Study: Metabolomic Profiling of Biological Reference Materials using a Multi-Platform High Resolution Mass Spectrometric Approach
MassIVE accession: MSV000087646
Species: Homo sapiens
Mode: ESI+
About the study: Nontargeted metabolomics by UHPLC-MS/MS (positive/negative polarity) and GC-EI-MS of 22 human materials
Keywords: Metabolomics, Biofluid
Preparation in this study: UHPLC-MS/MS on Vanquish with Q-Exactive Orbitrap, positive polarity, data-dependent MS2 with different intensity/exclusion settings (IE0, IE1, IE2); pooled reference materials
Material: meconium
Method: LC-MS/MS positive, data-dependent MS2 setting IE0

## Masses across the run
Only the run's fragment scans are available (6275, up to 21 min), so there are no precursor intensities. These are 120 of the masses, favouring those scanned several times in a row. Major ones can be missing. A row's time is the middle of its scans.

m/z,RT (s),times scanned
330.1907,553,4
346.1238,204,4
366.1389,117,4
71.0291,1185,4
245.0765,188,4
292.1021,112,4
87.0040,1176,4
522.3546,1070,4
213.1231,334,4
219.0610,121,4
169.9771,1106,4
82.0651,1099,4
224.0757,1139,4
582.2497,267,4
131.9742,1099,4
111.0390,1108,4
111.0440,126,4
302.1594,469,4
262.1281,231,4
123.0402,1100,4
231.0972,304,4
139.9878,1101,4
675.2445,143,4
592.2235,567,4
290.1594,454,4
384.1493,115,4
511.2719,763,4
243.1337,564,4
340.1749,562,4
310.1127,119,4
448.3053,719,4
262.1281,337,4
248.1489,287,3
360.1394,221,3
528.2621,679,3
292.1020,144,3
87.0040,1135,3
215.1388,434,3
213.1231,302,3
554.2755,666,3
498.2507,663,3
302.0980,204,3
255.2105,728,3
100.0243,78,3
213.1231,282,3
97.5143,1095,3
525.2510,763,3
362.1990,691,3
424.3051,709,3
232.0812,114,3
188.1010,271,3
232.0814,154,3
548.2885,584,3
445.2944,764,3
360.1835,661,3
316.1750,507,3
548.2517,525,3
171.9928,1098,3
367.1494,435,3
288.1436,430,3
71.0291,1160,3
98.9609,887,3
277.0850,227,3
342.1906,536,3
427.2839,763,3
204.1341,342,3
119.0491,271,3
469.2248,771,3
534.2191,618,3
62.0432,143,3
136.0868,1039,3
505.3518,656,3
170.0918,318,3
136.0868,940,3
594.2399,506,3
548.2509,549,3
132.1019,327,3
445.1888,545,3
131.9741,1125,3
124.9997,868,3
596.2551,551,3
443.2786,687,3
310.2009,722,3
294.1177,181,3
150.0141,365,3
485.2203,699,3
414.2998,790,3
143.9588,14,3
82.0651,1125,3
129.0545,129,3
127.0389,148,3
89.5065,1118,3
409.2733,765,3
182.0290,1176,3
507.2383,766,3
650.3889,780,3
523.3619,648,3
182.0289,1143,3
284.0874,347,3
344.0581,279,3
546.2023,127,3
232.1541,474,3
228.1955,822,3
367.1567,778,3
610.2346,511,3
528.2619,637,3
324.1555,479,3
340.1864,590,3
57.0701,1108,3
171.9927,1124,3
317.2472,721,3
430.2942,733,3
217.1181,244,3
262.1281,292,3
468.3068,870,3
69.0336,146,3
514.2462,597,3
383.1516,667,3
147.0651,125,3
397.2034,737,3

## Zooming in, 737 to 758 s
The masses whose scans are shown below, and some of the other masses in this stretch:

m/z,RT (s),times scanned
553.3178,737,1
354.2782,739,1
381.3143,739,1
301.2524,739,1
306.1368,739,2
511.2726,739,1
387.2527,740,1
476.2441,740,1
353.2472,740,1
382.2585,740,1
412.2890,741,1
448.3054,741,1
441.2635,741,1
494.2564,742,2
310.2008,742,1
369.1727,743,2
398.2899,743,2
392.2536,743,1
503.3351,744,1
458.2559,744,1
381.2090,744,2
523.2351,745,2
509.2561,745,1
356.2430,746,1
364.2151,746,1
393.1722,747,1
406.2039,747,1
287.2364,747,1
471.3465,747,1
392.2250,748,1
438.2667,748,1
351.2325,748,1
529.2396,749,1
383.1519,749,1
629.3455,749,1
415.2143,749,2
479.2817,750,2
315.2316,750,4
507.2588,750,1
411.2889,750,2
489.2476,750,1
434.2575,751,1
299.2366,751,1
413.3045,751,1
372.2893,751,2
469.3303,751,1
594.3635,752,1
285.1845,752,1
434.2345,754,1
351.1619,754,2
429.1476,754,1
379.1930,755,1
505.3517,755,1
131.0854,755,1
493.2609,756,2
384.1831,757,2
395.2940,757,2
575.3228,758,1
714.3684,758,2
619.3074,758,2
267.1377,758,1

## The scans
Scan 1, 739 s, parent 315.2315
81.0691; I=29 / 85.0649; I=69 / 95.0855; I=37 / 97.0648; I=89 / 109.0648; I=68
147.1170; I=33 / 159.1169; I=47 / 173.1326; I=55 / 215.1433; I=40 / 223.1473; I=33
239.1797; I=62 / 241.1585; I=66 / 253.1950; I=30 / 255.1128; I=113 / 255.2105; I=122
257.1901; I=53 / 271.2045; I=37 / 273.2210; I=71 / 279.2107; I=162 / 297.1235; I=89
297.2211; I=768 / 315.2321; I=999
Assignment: Ion formula C21H31O2+; adduct and structure open. Likely class: Steroids and steroid derivatives.
Peak formulas, by exact mass: m/z 315.2321 C21H31O2+ (precursor) | m/z 297.2211 C21H29O+ (loss of H2O) | m/z 279.2107 C21H27+ (loss of 2 H2O) | m/z 273.2210 C19H29O+ (loss of C2H2O) | m/z 271.2045 C19H27O+ (loss of C2H4O) | m/z 257.1901 C18H25O+ (loss of C3H6O) | m/z 255.2105 C19H27+ (loss of C2H4O2) | m/z 241.1585 C17H21O+ (loss of C4H10O) | m/z 239.1797 C18H23+ (loss of C3H8O2) | m/z 215.1433 C15H19O+ (loss of C6H12O) | m/z 173.1326 C13H17+ (loss of C8H14O2) | m/z 159.1169 C12H15+ (loss of C9H16O2) | m/z 147.1170 C11H15+ (loss of C10H16O2) | m/z 109.0648 C7H9O+ | m/z 97.0648 C6H9O+ | m/z 95.0855 C7H11+ | m/z 85.0649 C5H9O+

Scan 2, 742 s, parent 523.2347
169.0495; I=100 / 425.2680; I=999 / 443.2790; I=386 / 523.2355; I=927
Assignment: Losses from the precursor: SO3 to 443.2790. Tentative formulas, best first: C27H39O8S+ 0.64; C27H41O6P2+ 0.09. Under C27H39O8S+: assigned product ions: 443.2790 C27H39O5+, 425.2680 C27H37O4+, 169.0495 C8H9O4+. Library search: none.

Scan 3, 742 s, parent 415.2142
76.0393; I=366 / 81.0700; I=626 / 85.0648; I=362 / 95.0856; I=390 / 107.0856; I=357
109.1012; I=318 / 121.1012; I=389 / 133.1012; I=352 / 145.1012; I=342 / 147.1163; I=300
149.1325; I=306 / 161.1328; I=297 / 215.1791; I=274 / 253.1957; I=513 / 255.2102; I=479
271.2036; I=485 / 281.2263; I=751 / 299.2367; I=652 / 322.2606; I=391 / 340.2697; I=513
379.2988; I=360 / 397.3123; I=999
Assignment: Ion formula probably C21H35O6S+. This ion alone may not settle the call.
Peak formulas, by exact mass: m/z 255.2102 C19H27+ | m/z 253.1957 C19H25+ | m/z 215.1791 C16H23+ | m/z 161.1328 C12H17+ | m/z 149.1325 C11H17+ | m/z 147.1163 C11H15+ | m/z 145.1012 C11H13+ | m/z 133.1012 C10H13+ | m/z 121.1012 C9H13+ | m/z 109.1012 C8H13+ | m/z 107.0856 C8H11+ | m/z 95.0856 C7H11+ | m/z 85.0648 C5H9O+ | m/z 81.0700 C6H9+

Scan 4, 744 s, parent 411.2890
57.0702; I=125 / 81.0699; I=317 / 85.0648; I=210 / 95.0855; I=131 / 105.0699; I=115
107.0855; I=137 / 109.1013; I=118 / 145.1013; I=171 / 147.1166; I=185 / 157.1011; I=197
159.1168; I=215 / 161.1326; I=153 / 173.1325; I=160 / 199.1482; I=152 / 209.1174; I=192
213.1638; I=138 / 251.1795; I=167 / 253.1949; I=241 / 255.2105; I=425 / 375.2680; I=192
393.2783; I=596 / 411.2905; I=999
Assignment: Ion formula C27H39O3+; adduct and structure open.
Peak formulas, by exact mass: m/z 411.2905 C27H39O3+ (precursor) | m/z 393.2783 C27H37O2+ (loss of H2O) | m/z 375.2680 C27H35O+ (loss of 2 H2O) | m/z 255.2105 C19H27+ (loss of C8H12O3) | m/z 253.1949 C19H25+ (loss of C8H14O3) | m/z 251.1795 C19H23+ (loss of C8H16O3) | m/z 213.1638 C16H21+ (loss of C11H18O3) | m/z 209.1174 C12H17O3+ | m/z 199.1482 C15H19+ | m/z 173.1325 C13H17+ | m/z 161.1326 C12H17+ | m/z 159.1168 C12H15+ | m/z 157.1011 C12H13+ | m/z 147.1166 C11H15+ | m/z 145.1013 C11H13+ | m/z 109.1013 C8H13+ | m/z 107.0855 C8H11+ | m/z 105.0699 C8H9+ | m/z 95.0855 C7H11+ | m/z 85.0648 C5H9O+ | m/z 81.0699 C6H9+ | m/z 57.0702 C4H9+

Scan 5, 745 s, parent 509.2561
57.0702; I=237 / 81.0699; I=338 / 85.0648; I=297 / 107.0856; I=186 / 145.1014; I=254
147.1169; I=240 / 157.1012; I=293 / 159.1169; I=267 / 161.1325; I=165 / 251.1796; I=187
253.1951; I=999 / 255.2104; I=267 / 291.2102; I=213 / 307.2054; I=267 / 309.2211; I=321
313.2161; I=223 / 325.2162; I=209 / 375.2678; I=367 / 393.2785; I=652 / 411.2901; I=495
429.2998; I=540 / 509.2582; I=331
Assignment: Losses from the precursor: SO3 to 429.2998. Small ions: 161.1325 C12H17+, 159.1169 C12H15+, 157.1012 C12H13+, 147.1169 C11H15+, 145.1014 C11H13+, 107.0856 C8H11+, 85.0648 C5H9O+, 81.0699 C6H9+, 57.0702 C4H9+. Formula: undetermined. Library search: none.

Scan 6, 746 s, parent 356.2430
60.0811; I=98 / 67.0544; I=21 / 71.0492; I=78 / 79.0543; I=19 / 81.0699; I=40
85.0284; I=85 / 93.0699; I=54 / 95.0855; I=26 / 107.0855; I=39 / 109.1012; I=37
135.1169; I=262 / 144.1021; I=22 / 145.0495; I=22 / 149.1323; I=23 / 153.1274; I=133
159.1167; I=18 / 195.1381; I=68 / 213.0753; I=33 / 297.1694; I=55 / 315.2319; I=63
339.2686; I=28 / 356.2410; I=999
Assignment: Ion C19H34NO5+, likely [M+H]+ of C19H33NO5; structure open.
Peak formulas, by exact mass: m/z 356.2410 C19H34NO5+ (precursor) | m/z 297.1694 C16H25O5+ (loss of C3H9N) | m/z 213.0753 C10H13O5+ (loss of C9H21N) | m/z 195.1381 C12H19O2+ (loss of C7H15NO3) | m/z 159.1167 C12H15+ | m/z 153.1274 C10H17O+ | m/z 149.1323 C11H17+ | m/z 145.0495 C6H9O4+ | m/z 144.1021 C7H14NO2+ | m/z 135.1169 C10H15+ | m/z 109.1012 C8H13+ | m/z 107.0855 C8H11+ | m/z 95.0855 C7H11+ | m/z 93.0699 C7H9+ | m/z 85.0284 C4H5O2+ | m/z 81.0699 C6H9+ | m/z 79.0543 C6H7+ | m/z 71.0492 C4H7O+ | m/z 67.0544 C5H7+ | m/z 60.0811 C3H10N+

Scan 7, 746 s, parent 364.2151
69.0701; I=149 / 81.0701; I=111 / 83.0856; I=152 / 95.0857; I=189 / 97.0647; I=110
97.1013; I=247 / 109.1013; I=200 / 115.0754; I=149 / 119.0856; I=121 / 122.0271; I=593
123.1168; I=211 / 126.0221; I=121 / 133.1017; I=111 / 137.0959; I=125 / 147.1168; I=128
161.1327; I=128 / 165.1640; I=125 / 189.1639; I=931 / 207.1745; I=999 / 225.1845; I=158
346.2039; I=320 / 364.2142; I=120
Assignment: Ion C17H34NO5S+, likely [M+H]+ of C17H33NO5S; structure open. Likely class: Carboxylic acids and derivatives.
Peak formulas, by exact mass: m/z 364.2142 C17H34NO5S+ (precursor) | m/z 346.2039 C17H32NO4S+ (loss of H2O) | m/z 225.1845 C14H25O2+ (loss of C3H9NO3S) | m/z 207.1745 C14H23O+ | m/z 189.1639 C14H21+ | m/z 165.1640 C12H21+ (loss of C5H13NO5S) | m/z 161.1327 C12H17+ | m/z 147.1168 C11H15+ | m/z 137.0959 C9H13O+ | m/z 133.1017 C10H13+ | m/z 126.0221 C2H8NO3S+ | m/z 123.1168 C9H15+ | m/z 122.0271 C3H8NO2S+ | m/z 119.0856 C9H11+ | m/z 115.0754 C6H11O2+ | m/z 109.1013 C8H13+ | m/z 97.1013 C7H13+ | m/z 97.0647 C6H9O+ | m/z 95.0857 C7H11+ | m/z 83.0856 C6H11+ | m/z 81.0701 C6H9+ | m/z 69.0701 C5H9+

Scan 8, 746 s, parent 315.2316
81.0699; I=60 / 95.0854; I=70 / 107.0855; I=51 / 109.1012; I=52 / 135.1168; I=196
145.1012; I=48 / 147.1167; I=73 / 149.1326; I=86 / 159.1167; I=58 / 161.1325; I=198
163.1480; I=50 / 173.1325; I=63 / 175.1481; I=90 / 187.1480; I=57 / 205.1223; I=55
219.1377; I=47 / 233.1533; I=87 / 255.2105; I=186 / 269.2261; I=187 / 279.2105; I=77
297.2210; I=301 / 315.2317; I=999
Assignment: Ion formula C21H31O2+; adduct and structure open.
Peak formulas, by exact mass: m/z 315.2317 C21H31O2+ (precursor) | m/z 297.2210 C21H29O+ (loss of H2O) | m/z 279.2105 C21H27+ (loss of 2 H2O) | m/z 269.2261 C20H29+ (loss of CH2O2) | m/z 255.2105 C19H27+ (loss of C2H4O2) | m/z 233.1533 C15H21O2+ (loss of C6H10) | m/z 219.1377 C14H19O2+ (loss of C7H12) | m/z 205.1223 C13H17O2+ (loss of C8H14) | m/z 187.1480 C14H19+ (loss of C7H12O2) | m/z 175.1481 C13H19+ (loss of C8H12O2) | m/z 173.1325 C13H17+ (loss of C8H14O2) | m/z 163.1480 C12H19+ (loss of C9H12O2) | m/z 161.1325 C12H17+ (loss of C9H14O2) | m/z 159.1167 C12H15+ (loss of C9H16O2) | m/z 149.1326 C11H17+ (loss of C10H14O2) | m/z 147.1167 C11H15+ (loss of C10H16O2) | m/z 145.1012 C11H13+ (loss of C10H18O2) | m/z 135.1168 C10H15+ (loss of C11H16O2) | m/z 109.1012 C8H13+ | m/z 107.0855 C8H11+ | m/z 95.0854 C7H11+ | m/z 81.0699 C6H9+

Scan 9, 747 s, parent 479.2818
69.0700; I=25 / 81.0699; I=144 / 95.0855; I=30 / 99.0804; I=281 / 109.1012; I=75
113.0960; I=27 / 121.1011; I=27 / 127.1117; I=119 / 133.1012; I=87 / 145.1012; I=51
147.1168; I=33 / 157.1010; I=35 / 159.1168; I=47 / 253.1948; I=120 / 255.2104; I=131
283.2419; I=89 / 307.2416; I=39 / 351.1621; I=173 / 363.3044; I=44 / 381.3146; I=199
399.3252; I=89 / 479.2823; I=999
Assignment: Ion formula probably C27H43O5S+.
Peak formulas, by exact mass: m/z 479.2823 C27H43O5S+ (precursor) | m/z 399.3252 C27H43O2+ (loss of SO3) | m/z 381.3146 C27H41O+ (loss of H2O4S) | m/z 351.1621 C19H27O4S+ (loss of C8H16O) | m/z 307.2416 C23H31+ | m/z 283.2419 C21H31+ (loss of C6H12O5S) | m/z 255.2104 C19H27+ | m/z 253.1948 C19H25+ | m/z 159.1168 C12H15+ | m/z 157.1010 C12H13+ | m/z 147.1168 C11H15+ | m/z 145.1012 C11H13+ | m/z 133.1012 C10H13+ | m/z 127.1117 C8H15O+ | m/z 121.1011 C9H13+ | m/z 113.0960 C7H13O+ | m/z 109.1012 C8H13+ | m/z 99.0804 C6H11O+ | m/z 95.0855 C7H11+ | m/z 81.0699 C6H9+ | m/z 69.0700 C5H9+

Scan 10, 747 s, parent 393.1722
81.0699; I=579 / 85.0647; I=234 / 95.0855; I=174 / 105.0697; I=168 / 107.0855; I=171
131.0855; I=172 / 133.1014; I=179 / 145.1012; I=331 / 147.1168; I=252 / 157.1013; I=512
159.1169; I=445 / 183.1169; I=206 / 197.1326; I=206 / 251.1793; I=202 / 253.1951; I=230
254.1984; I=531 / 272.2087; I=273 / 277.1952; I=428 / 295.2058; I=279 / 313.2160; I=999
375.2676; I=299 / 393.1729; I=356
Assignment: Losses from the precursor: SO3 to 313.2160. Small ions: 159.1169 C12H15+, 157.1013 C12H13+, 147.1168 C11H15+, 145.1012 C11H13+, 133.1014 C10H13+, 131.0855 C10H11+, 107.0855 C8H11+, 105.0697 C8H9+, 95.0855 C7H11+, 85.0647 C5H9O+, 81.0699 C6H9+. Formula: undetermined. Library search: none.

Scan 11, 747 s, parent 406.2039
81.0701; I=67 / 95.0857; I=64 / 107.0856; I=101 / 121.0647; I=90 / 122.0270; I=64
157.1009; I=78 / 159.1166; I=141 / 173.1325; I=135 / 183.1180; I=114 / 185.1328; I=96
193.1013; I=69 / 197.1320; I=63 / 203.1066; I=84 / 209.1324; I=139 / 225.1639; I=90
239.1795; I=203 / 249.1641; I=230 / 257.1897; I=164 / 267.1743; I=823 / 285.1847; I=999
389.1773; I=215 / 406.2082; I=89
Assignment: Ion formula C22H32NO4S+; adduct and structure open.
Peak formulas, by exact mass: m/z 406.2082 C22H32NO4S+ (precursor) | m/z 389.1773 C22H29O4S+ (loss of NH3) | m/z 285.1847 C19H25O2+ (loss of C3H7NO2S) | m/z 267.1743 C19H23O+ (loss of C3H9NO3S) | m/z 257.1897 C18H25O+ (loss of C4H7NO3S) | m/z 249.1641 C19H21+ | m/z 239.1795 C18H23+ (loss of C4H9NO4S) | m/z 225.1639 C17H21+ (loss of C5H11NO4S) | m/z 209.1324 C16H17+ (loss of C6H15NO4S) | m/z 203.1066 C13H15O2+ | m/z 197.1320 C15H17+ | m/z 193.1013 C15H13+ | m/z 185.1328 C14H17+ | m/z 173.1325 C13H17+ | m/z 159.1166 C12H15+ | m/z 157.1009 C12H13+ | m/z 122.0270 C3H8NO2S+ | m/z 121.0647 C8H9O+ | m/z 107.0856 C8H11+ | m/z 95.0857 C7H11+ | m/z 81.0701 C6H9+

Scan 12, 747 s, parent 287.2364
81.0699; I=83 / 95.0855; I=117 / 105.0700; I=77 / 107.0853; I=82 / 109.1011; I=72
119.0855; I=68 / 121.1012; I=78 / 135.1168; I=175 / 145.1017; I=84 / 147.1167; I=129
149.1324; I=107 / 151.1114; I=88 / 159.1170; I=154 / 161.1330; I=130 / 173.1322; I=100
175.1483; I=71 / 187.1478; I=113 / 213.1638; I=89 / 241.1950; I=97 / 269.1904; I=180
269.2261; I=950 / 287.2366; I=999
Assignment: Ion formula C20H31O+; adduct and structure open.
Peak formulas, by exact mass: m/z 287.2366 C20H31O+ (precursor) | m/z 269.2261 C20H29+ (loss of H2O) | m/z 241.1950 C18H25+ (loss of C2H6O) | m/z 213.1638 C16H21+ (loss of C4H10O) | m/z 187.1478 C14H19+ (loss of C6H12O) | m/z 175.1483 C13H19+ (loss of C7H12O) | m/z 173.1322 C13H17+ (loss of C7H14O) | m/z 161.1330 C12H17+ (loss of C8H14O) | m/z 159.1170 C12H15+ (loss of C8H16O) | m/z 151.1114 C10H15O+ (loss of C10H16) | m/z 149.1324 C11H17+ (loss of C9H14O) | m/z 147.1167 C11H15+ (loss of C9H16O) | m/z 145.1017 C11H13+ (loss of C9H18O) | m/z 135.1168 C10H15+ (loss of C10H16O) | m/z 121.1012 C9H13+ (loss of C11H18O) | m/z 119.0855 C9H11+ (loss of C11H20O) | m/z 109.1011 C8H13+ (loss of C12H18O) | m/z 107.0853 C8H11+ (loss of C12H20O) | m/z 105.0700 C8H9+ (loss of C12H22O) | m/z 95.0855 C7H11+ (loss of C13H20O) | m/z 81.0699 C6H9+

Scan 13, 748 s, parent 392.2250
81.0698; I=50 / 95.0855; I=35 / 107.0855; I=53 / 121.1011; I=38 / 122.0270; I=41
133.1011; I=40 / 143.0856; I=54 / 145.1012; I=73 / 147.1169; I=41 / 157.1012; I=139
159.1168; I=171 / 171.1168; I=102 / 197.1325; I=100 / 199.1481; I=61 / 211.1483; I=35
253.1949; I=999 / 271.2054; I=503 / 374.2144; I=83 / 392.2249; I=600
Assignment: Ion formula probably C22H34NO3S+.
Peak formulas, by exact mass: m/z 392.2249 C22H34NO3S+ (precursor) | m/z 374.2144 C22H32NO2S+ (loss of H2O) | m/z 271.2054 C19H27O+ (loss of C3H7NO2S) | m/z 253.1949 C19H25+ (loss of C3H9NO3S) | m/z 199.1481 C15H19+ (loss of C7H15NO3S) | m/z 197.1325 C15H17+ (loss of C7H17NO3S) | m/z 171.1168 C13H15+ | m/z 159.1168 C12H15+ | m/z 157.1012 C12H13+ | m/z 147.1169 C11H15+ | m/z 145.1012 C11H13+ | m/z 143.0856 C11H11+ | m/z 133.1011 C10H13+ | m/z 122.0270 C3H8NO2S+ | m/z 107.0855 C8H11+ | m/z 81.0698 C6H9+

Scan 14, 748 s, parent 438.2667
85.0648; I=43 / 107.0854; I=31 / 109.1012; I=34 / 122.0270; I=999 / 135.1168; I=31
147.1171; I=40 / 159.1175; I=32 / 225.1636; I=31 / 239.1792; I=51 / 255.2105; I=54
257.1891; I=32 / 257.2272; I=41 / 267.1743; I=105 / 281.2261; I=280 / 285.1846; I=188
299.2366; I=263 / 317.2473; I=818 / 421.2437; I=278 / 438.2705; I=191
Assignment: Ion C24H40NO4S+, likely [M+H]+ of C24H39NO4S; structure open. Likely class: Steroids and steroid derivatives.
Candidates for C24H39NO4S [M+H]+, with the chance of each: CC(=O)C1C(SCC(N)C(=O)O)CC2C3CCC4CC(O)CCC4(C)C3CCC21C (in silico) 12% | none of these 88%
Peak formulas, by exact mass: m/z 438.2705 C24H40NO4S+ (precursor) | m/z 317.2473 C21H33O2+ (loss of C3H7NO2S) | m/z 299.2366 C21H31O+ (loss of C3H9NO3S) | m/z 285.1846 C19H25O2+ | m/z 281.2261 C21H29+ | m/z 257.2272 C19H29+ (loss of C5H11NO4S) | m/z 255.2105 C19H27+ (loss of C5H13NO4S) | m/z 239.1792 C18H23+ | m/z 122.0270 C3H8NO2S+ | m/z 85.0648 C5H9O+

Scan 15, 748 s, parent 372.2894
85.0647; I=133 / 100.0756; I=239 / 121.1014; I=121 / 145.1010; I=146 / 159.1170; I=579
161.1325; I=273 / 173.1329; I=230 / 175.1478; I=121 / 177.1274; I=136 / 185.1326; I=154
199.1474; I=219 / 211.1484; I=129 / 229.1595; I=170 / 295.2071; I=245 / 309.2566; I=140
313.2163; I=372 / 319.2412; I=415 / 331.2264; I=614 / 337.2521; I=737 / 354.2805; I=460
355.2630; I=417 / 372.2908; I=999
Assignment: Ion C24H38NO2+, likely [M+H-2H2O]+ of C24H41NO4; structure open. Likely class: Steroids and steroid derivatives.
Peak formulas, by exact mass: m/z 372.2908 C24H38NO2+ (precursor) | m/z 355.2630 C24H35O2+ (loss of NH3) | m/z 337.2521 C24H33O+ (loss of H2O + NH3) | m/z 319.2412 C24H31+ (loss of 2 H2O + NH3) | m/z 313.2163 C21H29O2+ (loss of C3H9N) | m/z 309.2566 C23H33+ (loss of CH5NO2) | m/z 229.1595 C16H21O+ (loss of C8H17NO) | m/z 211.1484 C16H19+ (loss of C8H19NO2) | m/z 199.1474 C15H19+ (loss of C9H19NO2) | m/z 185.1326 C14H17+ (loss of C10H21NO2) | m/z 177.1274 C12H17O+ (loss of C12H21NO) | m/z 175.1478 C13H19+ (loss of C11H19NO2) | m/z 173.1329 C13H17+ (loss of C11H21NO2) | m/z 161.1325 C12H17+ | m/z 159.1170 C12H15+ | m/z 145.1010 C11H13+ | m/z 121.1014 C9H13+ | m/z 100.0756 C5H10NO+ | m/z 85.0647 C5H9O+

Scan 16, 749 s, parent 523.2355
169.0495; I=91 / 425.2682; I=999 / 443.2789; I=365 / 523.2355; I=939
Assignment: Losses from the precursor: SO3 to 443.2789. Tentative formulas, best first: C27H39O8S+ 0.72; C27H41O6P2+ 0.25. Top candidate: [M+H]+ of C27H38O8S. Under C27H39O8S+: assigned product ions: 443.2789 C27H39O5+, 425.2682 C27H37O4+, 169.0495 C8H9O4+. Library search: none.

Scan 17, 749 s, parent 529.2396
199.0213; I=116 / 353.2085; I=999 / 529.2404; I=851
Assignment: Ion C27H38NaO9+, likely [M+Na]+ of C27H38O9; structure open.
Peak formulas, by exact mass: m/z 529.2404 C27H38NaO9+ (precursor) | m/z 353.2085 C21H30NaO3+ (loss of C6H8O6) | m/z 199.0213 C6H8NaO6+

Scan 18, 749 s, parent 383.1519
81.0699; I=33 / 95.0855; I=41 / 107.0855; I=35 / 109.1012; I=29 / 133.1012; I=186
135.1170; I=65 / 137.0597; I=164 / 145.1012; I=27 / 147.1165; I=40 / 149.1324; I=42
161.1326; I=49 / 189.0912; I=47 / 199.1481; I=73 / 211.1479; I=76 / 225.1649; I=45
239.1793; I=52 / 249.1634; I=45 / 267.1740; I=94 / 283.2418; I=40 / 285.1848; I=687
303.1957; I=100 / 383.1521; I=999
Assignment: Formula C19H26O6S ([M+H]+), rings plus double bonds: 7. No structure assigned.
Peak formulas, by exact mass: m/z 383.1521 C19H27O6S+ (precursor) | m/z 303.1957 C19H27O3+ (loss of SO3) | m/z 285.1848 C19H25O2+ (loss of H2O4S) | m/z 239.1793 C18H23+ (loss of CH4O6S) | m/z 211.1479 C16H19+ (loss of C3H8O6S) | m/z 199.1481 C15H19+ (loss of C4H8O6S) | m/z 189.0912 C12H13O2+ (loss of C7H14O4S) | m/z 161.1326 C12H17+ | m/z 149.1324 C11H17+ | m/z 147.1165 C11H15+ | m/z 137.0597 C8H9O2+ | m/z 135.1170 C10H15+ | m/z 133.1012 C10H13+ | m/z 109.1012 C8H13+ | m/z 107.0855 C8H11+ | m/z 95.0855 C7H11+ | m/z 81.0699 C6H9+

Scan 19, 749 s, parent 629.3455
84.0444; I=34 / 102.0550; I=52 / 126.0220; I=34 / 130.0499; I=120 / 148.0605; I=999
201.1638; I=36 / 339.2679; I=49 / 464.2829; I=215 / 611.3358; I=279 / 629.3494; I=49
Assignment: Losses from the precursor: H2O to 611.3358. Small ions: 148.0605 C5H10NO4+, 130.0499 C5H8NO3+, 102.0550 C4H8NO2+. Tentative formulas, best first: C31H53N2O9S+ 0.17. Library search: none.

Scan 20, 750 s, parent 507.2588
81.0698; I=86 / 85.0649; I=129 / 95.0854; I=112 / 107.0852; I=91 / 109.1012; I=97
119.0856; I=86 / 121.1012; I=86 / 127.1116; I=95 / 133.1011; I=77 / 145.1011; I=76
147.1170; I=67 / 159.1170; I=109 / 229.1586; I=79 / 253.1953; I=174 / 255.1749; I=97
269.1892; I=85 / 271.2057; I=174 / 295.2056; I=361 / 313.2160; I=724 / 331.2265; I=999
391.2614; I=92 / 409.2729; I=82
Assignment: Elutes with scan 17, and together they fit one molecule, C27H38O9, as [M+Na]+ there and [M+H]+ here. The ion is then C27H39O9+.
Candidates for C27H38O9 [M+H]+, with the chance of each: 11-Hydroxyprogesterone 11-glucuronide, CC(=O)C1CCC2C3CCC4=CC(=O)CCC4(C)C3C(OC3OC(C(=O)O)C(O)C(O)C3O)CC12C 45% | none of these 55%
Peak formulas, by exact mass: m/z 331.2265 C21H31O3+ (loss of C6H8O6) | m/z 313.2160 C21H29O2+ (loss of C6H10O7) | m/z 295.2056 C21H27O+ | m/z 271.2057 C19H27O+ | m/z 269.1892 C19H25O+ | m/z 255.1749 C18H23O+ | m/z 253.1953 C19H25+ | m/z 229.1586 C16H21O+ | m/z 159.1170 C12H15+ | m/z 147.1170 C11H15+ | m/z 145.1011 C11H13+ | m/z 133.1011 C10H13+ | m/z 127.1116 C8H15O+ | m/z 121.1012 C9H13+ | m/z 119.0856 C9H11+ | m/z 109.1012 C8H13+ | m/z 107.0852 C8H11+ | m/z 95.0854 C7H11+ | m/z 85.0649 C5H9O+ | m/z 81.0698 C6H9+

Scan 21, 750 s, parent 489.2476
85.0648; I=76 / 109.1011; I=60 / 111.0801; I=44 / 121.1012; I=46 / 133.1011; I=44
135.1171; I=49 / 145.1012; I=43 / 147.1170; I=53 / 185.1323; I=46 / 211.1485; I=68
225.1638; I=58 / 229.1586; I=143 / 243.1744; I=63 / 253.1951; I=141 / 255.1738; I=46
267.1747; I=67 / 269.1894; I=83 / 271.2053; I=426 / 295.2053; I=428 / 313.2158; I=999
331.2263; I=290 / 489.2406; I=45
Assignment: Ion formula probably C27H37O8+. Likely class: Steroids and steroid derivatives.
Peak formulas, by exact mass: m/z 331.2263 C21H31O3+ (loss of C6H6O5) | m/z 313.2158 C21H29O2+ (loss of C6H8O6) | m/z 295.2053 C21H27O+ (loss of C6H10O7) | m/z 271.2053 C19H27O+ | m/z 269.1894 C19H25O+ | m/z 267.1747 C19H23O+ | m/z 255.1738 C18H23O+ | m/z 253.1951 C19H25+ | m/z 243.1744 C17H23O+ | m/z 229.1586 C16H21O+ | m/z 225.1638 C17H21+ | m/z 211.1485 C16H19+ | m/z 185.1323 C14H17+ | m/z 147.1170 C11H15+ | m/z 145.1012 C11H13+ | m/z 135.1171 C10H15+ | m/z 133.1011 C10H13+ | m/z 121.1012 C9H13+ | m/z 111.0801 C7H11O+ | m/z 109.1011 C8H13+ | m/z 85.0648 C5H9O+

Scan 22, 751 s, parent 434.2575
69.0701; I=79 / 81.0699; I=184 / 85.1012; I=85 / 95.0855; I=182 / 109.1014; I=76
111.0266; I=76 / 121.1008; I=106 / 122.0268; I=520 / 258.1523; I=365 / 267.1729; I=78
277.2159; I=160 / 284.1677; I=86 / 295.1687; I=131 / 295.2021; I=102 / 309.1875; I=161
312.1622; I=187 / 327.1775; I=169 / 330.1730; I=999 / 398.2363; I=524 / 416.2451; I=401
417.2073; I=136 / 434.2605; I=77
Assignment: Ion formula probably C21H40NO6S+. This scan alone may not settle the call.
Peak formulas, by exact mass: m/z 434.2605 C21H40NO6S+ (precursor) | m/z 416.2451 C21H38NO5S+ (loss of H2O) | m/z 398.2363 C21H36NO4S+ (loss of 2 H2O) | m/z 330.1730 C16H28NO4S+ (loss of C5H12O2) | m/z 309.1875 C18H29O2S+ | m/z 284.1677 C15H26NO2S+ (loss of C6H14O4) | m/z 277.2159 C18H29O2+ | m/z 258.1523 C13H24NO2S+ (loss of C8H16O4) | m/z 122.0268 C3H8NO2S+ | m/z 121.1008 C9H13+ | m/z 111.0266 C6H7S+ | m/z 109.1014 C8H13+ | m/z 95.0855 C7H11+ | m/z 85.1012 C6H13+ | m/z 81.0699 C6H9+ | m/z 69.0701 C5H9+

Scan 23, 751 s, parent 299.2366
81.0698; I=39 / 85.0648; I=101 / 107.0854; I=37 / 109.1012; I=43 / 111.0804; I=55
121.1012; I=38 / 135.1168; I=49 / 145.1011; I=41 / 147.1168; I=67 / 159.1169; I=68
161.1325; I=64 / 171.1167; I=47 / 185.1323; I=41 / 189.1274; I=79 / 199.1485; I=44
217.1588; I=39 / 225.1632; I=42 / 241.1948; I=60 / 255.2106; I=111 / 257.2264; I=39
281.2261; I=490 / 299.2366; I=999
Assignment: Ion formula C21H31O+; adduct and structure open. Likely class: Steroids and steroid derivatives.
Peak formulas, by exact mass: m/z 299.2366 C21H31O+ (precursor) | m/z 281.2261 C21H29+ (loss of H2O) | m/z 257.2264 C19H29+ (loss of C2H2O) | m/z 255.2106 C19H27+ (loss of C2H4O) | m/z 241.1948 C18H25+ (loss of C3H6O) | m/z 225.1632 C17H21+ (loss of C4H10O) | m/z 217.1588 C15H21O+ (loss of C6H10) | m/z 199.1485 C15H19+ (loss of C6H12O) | m/z 189.1274 C13H17O+ (loss of C8H14) | m/z 185.1323 C14H17+ (loss of C7H14O) | m/z 171.1167 C13H15+ (loss of C8H16O) | m/z 161.1325 C12H17+ (loss of C9H14O) | m/z 159.1169 C12H15+ (loss of C9H16O) | m/z 147.1168 C11H15+ (loss of C10H16O) | m/z 145.1011 C11H13+ (loss of C10H18O) | m/z 135.1168 C10H15+ (loss of C11H16O) | m/z 121.1012 C9H13+ (loss of C12H18O) | m/z 111.0804 C7H11O+ (loss of C14H20) | m/z 109.1012 C8H13+ (loss of C13H18O) | m/z 107.0854 C8H11+ (loss of C13H20O) | m/z 85.0648 C5H9O+ | m/z 81.0698 C6H9+

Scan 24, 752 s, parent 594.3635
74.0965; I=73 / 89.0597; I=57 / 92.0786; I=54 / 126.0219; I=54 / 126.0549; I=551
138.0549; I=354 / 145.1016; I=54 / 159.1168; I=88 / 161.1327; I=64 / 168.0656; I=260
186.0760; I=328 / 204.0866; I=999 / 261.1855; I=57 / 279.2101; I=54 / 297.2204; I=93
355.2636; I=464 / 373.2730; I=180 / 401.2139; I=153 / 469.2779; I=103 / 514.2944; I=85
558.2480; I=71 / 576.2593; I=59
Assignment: Tentative formulas, best first: C32H52NO9+ 0.78. Under C32H52NO9+: assigned ions: 469.2779 C25H41O8+, 373.2730 C24H37O3+, 355.2636 C24H35O2+, 297.2204 C21H29O+, 279.2101 C21H27+, 261.1855 C17H25O2+, 204.0866 C8H14NO5+, 186.0760 C8H12NO4+, 168.0656 C8H10NO3+, 161.1327 C12H17+, 159.1168 C12H15+, 145.1016 C11H13+. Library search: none.

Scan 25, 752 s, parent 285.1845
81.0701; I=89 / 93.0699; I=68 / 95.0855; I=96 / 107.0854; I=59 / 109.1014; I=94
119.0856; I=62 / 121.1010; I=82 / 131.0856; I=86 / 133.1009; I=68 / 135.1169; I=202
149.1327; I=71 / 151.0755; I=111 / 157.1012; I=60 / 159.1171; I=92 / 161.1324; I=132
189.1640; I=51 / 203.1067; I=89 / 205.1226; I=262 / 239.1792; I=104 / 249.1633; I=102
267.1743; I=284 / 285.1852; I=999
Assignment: Ion formula C19H25O2+; adduct and structure open.
Peak formulas, by exact mass: m/z 285.1852 C19H25O2+ (precursor) | m/z 267.1743 C19H23O+ (loss of H2O) | m/z 249.1633 C19H21+ (loss of 2 H2O) | m/z 239.1792 C18H23+ (loss of CH2O2) | m/z 205.1226 C13H17O2+ (loss of C6H8) | m/z 203.1067 C13H15O2+ (loss of C6H10) | m/z 189.1640 C14H21+ (loss of C5H4O2) | m/z 161.1324 C12H17+ (loss of C7H8O2) | m/z 159.1171 C12H15+ (loss of C7H10O2) | m/z 157.1012 C12H13+ (loss of C7H12O2) | m/z 151.0755 C9H11O2+ (loss of C10H14) | m/z 149.1327 C11H17+ (loss of C8H8O2) | m/z 135.1169 C10H15+ (loss of C9H10O2) | m/z 133.1009 C10H13+ (loss of C9H12O2) | m/z 131.0856 C10H11+ (loss of C9H14O2) | m/z 121.1010 C9H13+ (loss of C10H12O2) | m/z 119.0856 C9H11+ (loss of C10H14O2) | m/z 109.1014 C8H13+ (loss of C11H12O2) | m/z 107.0854 C8H11+ (loss of C11H14O2) | m/z 95.0855 C7H11+ (loss of C12H14O2) | m/z 93.0699 C7H9+ (loss of C12H16O2) | m/z 81.0701 C6H9+

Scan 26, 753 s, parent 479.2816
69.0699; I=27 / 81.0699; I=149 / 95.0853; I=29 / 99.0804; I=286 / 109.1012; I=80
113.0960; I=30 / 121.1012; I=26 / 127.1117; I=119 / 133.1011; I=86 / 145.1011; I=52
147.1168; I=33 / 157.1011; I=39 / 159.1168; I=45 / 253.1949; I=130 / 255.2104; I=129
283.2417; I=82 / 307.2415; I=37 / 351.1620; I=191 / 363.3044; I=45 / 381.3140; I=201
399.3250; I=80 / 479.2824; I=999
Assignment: Ion formula probably C27H43O5S+.
Peak formulas, by exact mass: m/z 479.2824 C27H43O5S+ (precursor) | m/z 399.3250 C27H43O2+ (loss of SO3) | m/z 381.3140 C27H41O+ (loss of H2O4S) | m/z 351.1620 C19H27O4S+ (loss of C8H16O) | m/z 307.2415 C23H31+ | m/z 283.2417 C21H31+ (loss of C6H12O5S) | m/z 255.2104 C19H27+ | m/z 253.1949 C19H25+ | m/z 159.1168 C12H15+ | m/z 157.1011 C12H13+ | m/z 147.1168 C11H15+ | m/z 145.1011 C11H13+ | m/z 133.1011 C10H13+ | m/z 127.1117 C8H15O+ | m/z 121.1012 C9H13+ | m/z 113.0960 C7H13O+ | m/z 109.1012 C8H13+ | m/z 99.0804 C6H11O+ | m/z 95.0853 C7H11+ | m/z 81.0699 C6H9+ | m/z 69.0699 C5H9+

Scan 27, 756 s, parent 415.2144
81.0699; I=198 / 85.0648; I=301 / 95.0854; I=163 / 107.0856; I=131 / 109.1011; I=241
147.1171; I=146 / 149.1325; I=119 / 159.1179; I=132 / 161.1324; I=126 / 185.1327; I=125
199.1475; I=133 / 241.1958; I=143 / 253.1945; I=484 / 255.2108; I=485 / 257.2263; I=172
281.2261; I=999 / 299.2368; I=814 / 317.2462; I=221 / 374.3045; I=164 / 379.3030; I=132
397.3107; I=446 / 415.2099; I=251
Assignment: Small ions: 161.1324 C12H17+, 149.1325 C11H17+, 147.1171 C11H15+, 109.1011 C8H13+, 107.0856 C8H11+, 95.0854 C7H11+, 85.0648 C5H9O+, 81.0699 C6H9+. Formula: undetermined. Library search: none.

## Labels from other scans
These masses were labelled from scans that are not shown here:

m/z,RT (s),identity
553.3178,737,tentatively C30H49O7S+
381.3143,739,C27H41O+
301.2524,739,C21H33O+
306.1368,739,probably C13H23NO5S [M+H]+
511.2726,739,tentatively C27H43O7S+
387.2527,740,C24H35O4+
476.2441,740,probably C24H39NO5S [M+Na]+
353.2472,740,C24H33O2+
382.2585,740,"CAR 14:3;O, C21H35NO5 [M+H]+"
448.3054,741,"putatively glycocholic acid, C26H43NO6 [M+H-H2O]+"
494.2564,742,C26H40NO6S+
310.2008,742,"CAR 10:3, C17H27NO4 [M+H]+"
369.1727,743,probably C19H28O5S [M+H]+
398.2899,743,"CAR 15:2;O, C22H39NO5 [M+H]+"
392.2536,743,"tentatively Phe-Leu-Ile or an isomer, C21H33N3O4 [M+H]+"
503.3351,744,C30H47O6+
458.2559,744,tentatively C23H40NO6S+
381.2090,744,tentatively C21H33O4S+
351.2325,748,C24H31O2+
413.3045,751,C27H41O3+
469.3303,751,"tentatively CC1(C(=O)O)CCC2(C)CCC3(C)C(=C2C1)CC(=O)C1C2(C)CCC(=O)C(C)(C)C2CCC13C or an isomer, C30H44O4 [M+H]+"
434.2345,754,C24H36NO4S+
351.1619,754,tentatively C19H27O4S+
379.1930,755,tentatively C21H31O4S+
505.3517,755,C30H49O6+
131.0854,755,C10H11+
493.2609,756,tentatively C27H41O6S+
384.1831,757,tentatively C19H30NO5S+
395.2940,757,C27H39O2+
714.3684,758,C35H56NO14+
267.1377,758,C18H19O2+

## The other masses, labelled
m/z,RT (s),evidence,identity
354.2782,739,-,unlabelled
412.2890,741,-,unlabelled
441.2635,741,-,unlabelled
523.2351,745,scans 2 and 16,unlabelled
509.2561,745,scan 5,unlabelled
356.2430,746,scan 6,probably C19H33NO5 [M+H]+
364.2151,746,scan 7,probably C17H33NO5S [M+H]+
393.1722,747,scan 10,unlabelled
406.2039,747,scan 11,C22H32NO4S+
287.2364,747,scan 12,C20H31O+
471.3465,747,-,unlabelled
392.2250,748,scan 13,tentatively C22H34NO3S+
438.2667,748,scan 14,probably C24H39NO4S [M+H]+
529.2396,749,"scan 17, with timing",probably [M+Na]+ of the molecule that gives 507.2588 (C27H38O9)
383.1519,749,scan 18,probably C19H26O6S [M+H]+
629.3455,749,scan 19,unlabelled
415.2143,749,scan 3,tentatively C21H35O6S+
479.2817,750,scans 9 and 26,tentatively C27H43O5S+
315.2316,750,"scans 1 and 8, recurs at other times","C21H31O2+ (perhaps background, or a peak's tail)"
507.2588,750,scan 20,probably C27H38O9 [M+H]+
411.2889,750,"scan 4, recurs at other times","C27H39O3+ (perhaps background, or a peak's tail)"
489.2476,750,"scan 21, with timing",probably [M+H-H2O]+ of the molecule that gives 507.2588 (C27H38O9)
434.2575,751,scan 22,tentatively C21H40NO6S+
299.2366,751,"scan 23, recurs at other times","C21H31O+ (perhaps background, or a peak's tail)"
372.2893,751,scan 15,probably C24H41NO4 [M+H-2H2O]+
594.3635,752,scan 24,unlabelled
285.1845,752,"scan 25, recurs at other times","C19H25O2+ (perhaps background, or a peak's tail)"
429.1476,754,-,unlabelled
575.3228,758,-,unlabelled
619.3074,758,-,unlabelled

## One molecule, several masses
- At 750 s, 3 masses probably come from one molecule, C27H38O9: 507.2588 [M+H]+, 529.2396 [M+Na]+ and 489.2476 [M+H-H2O]+.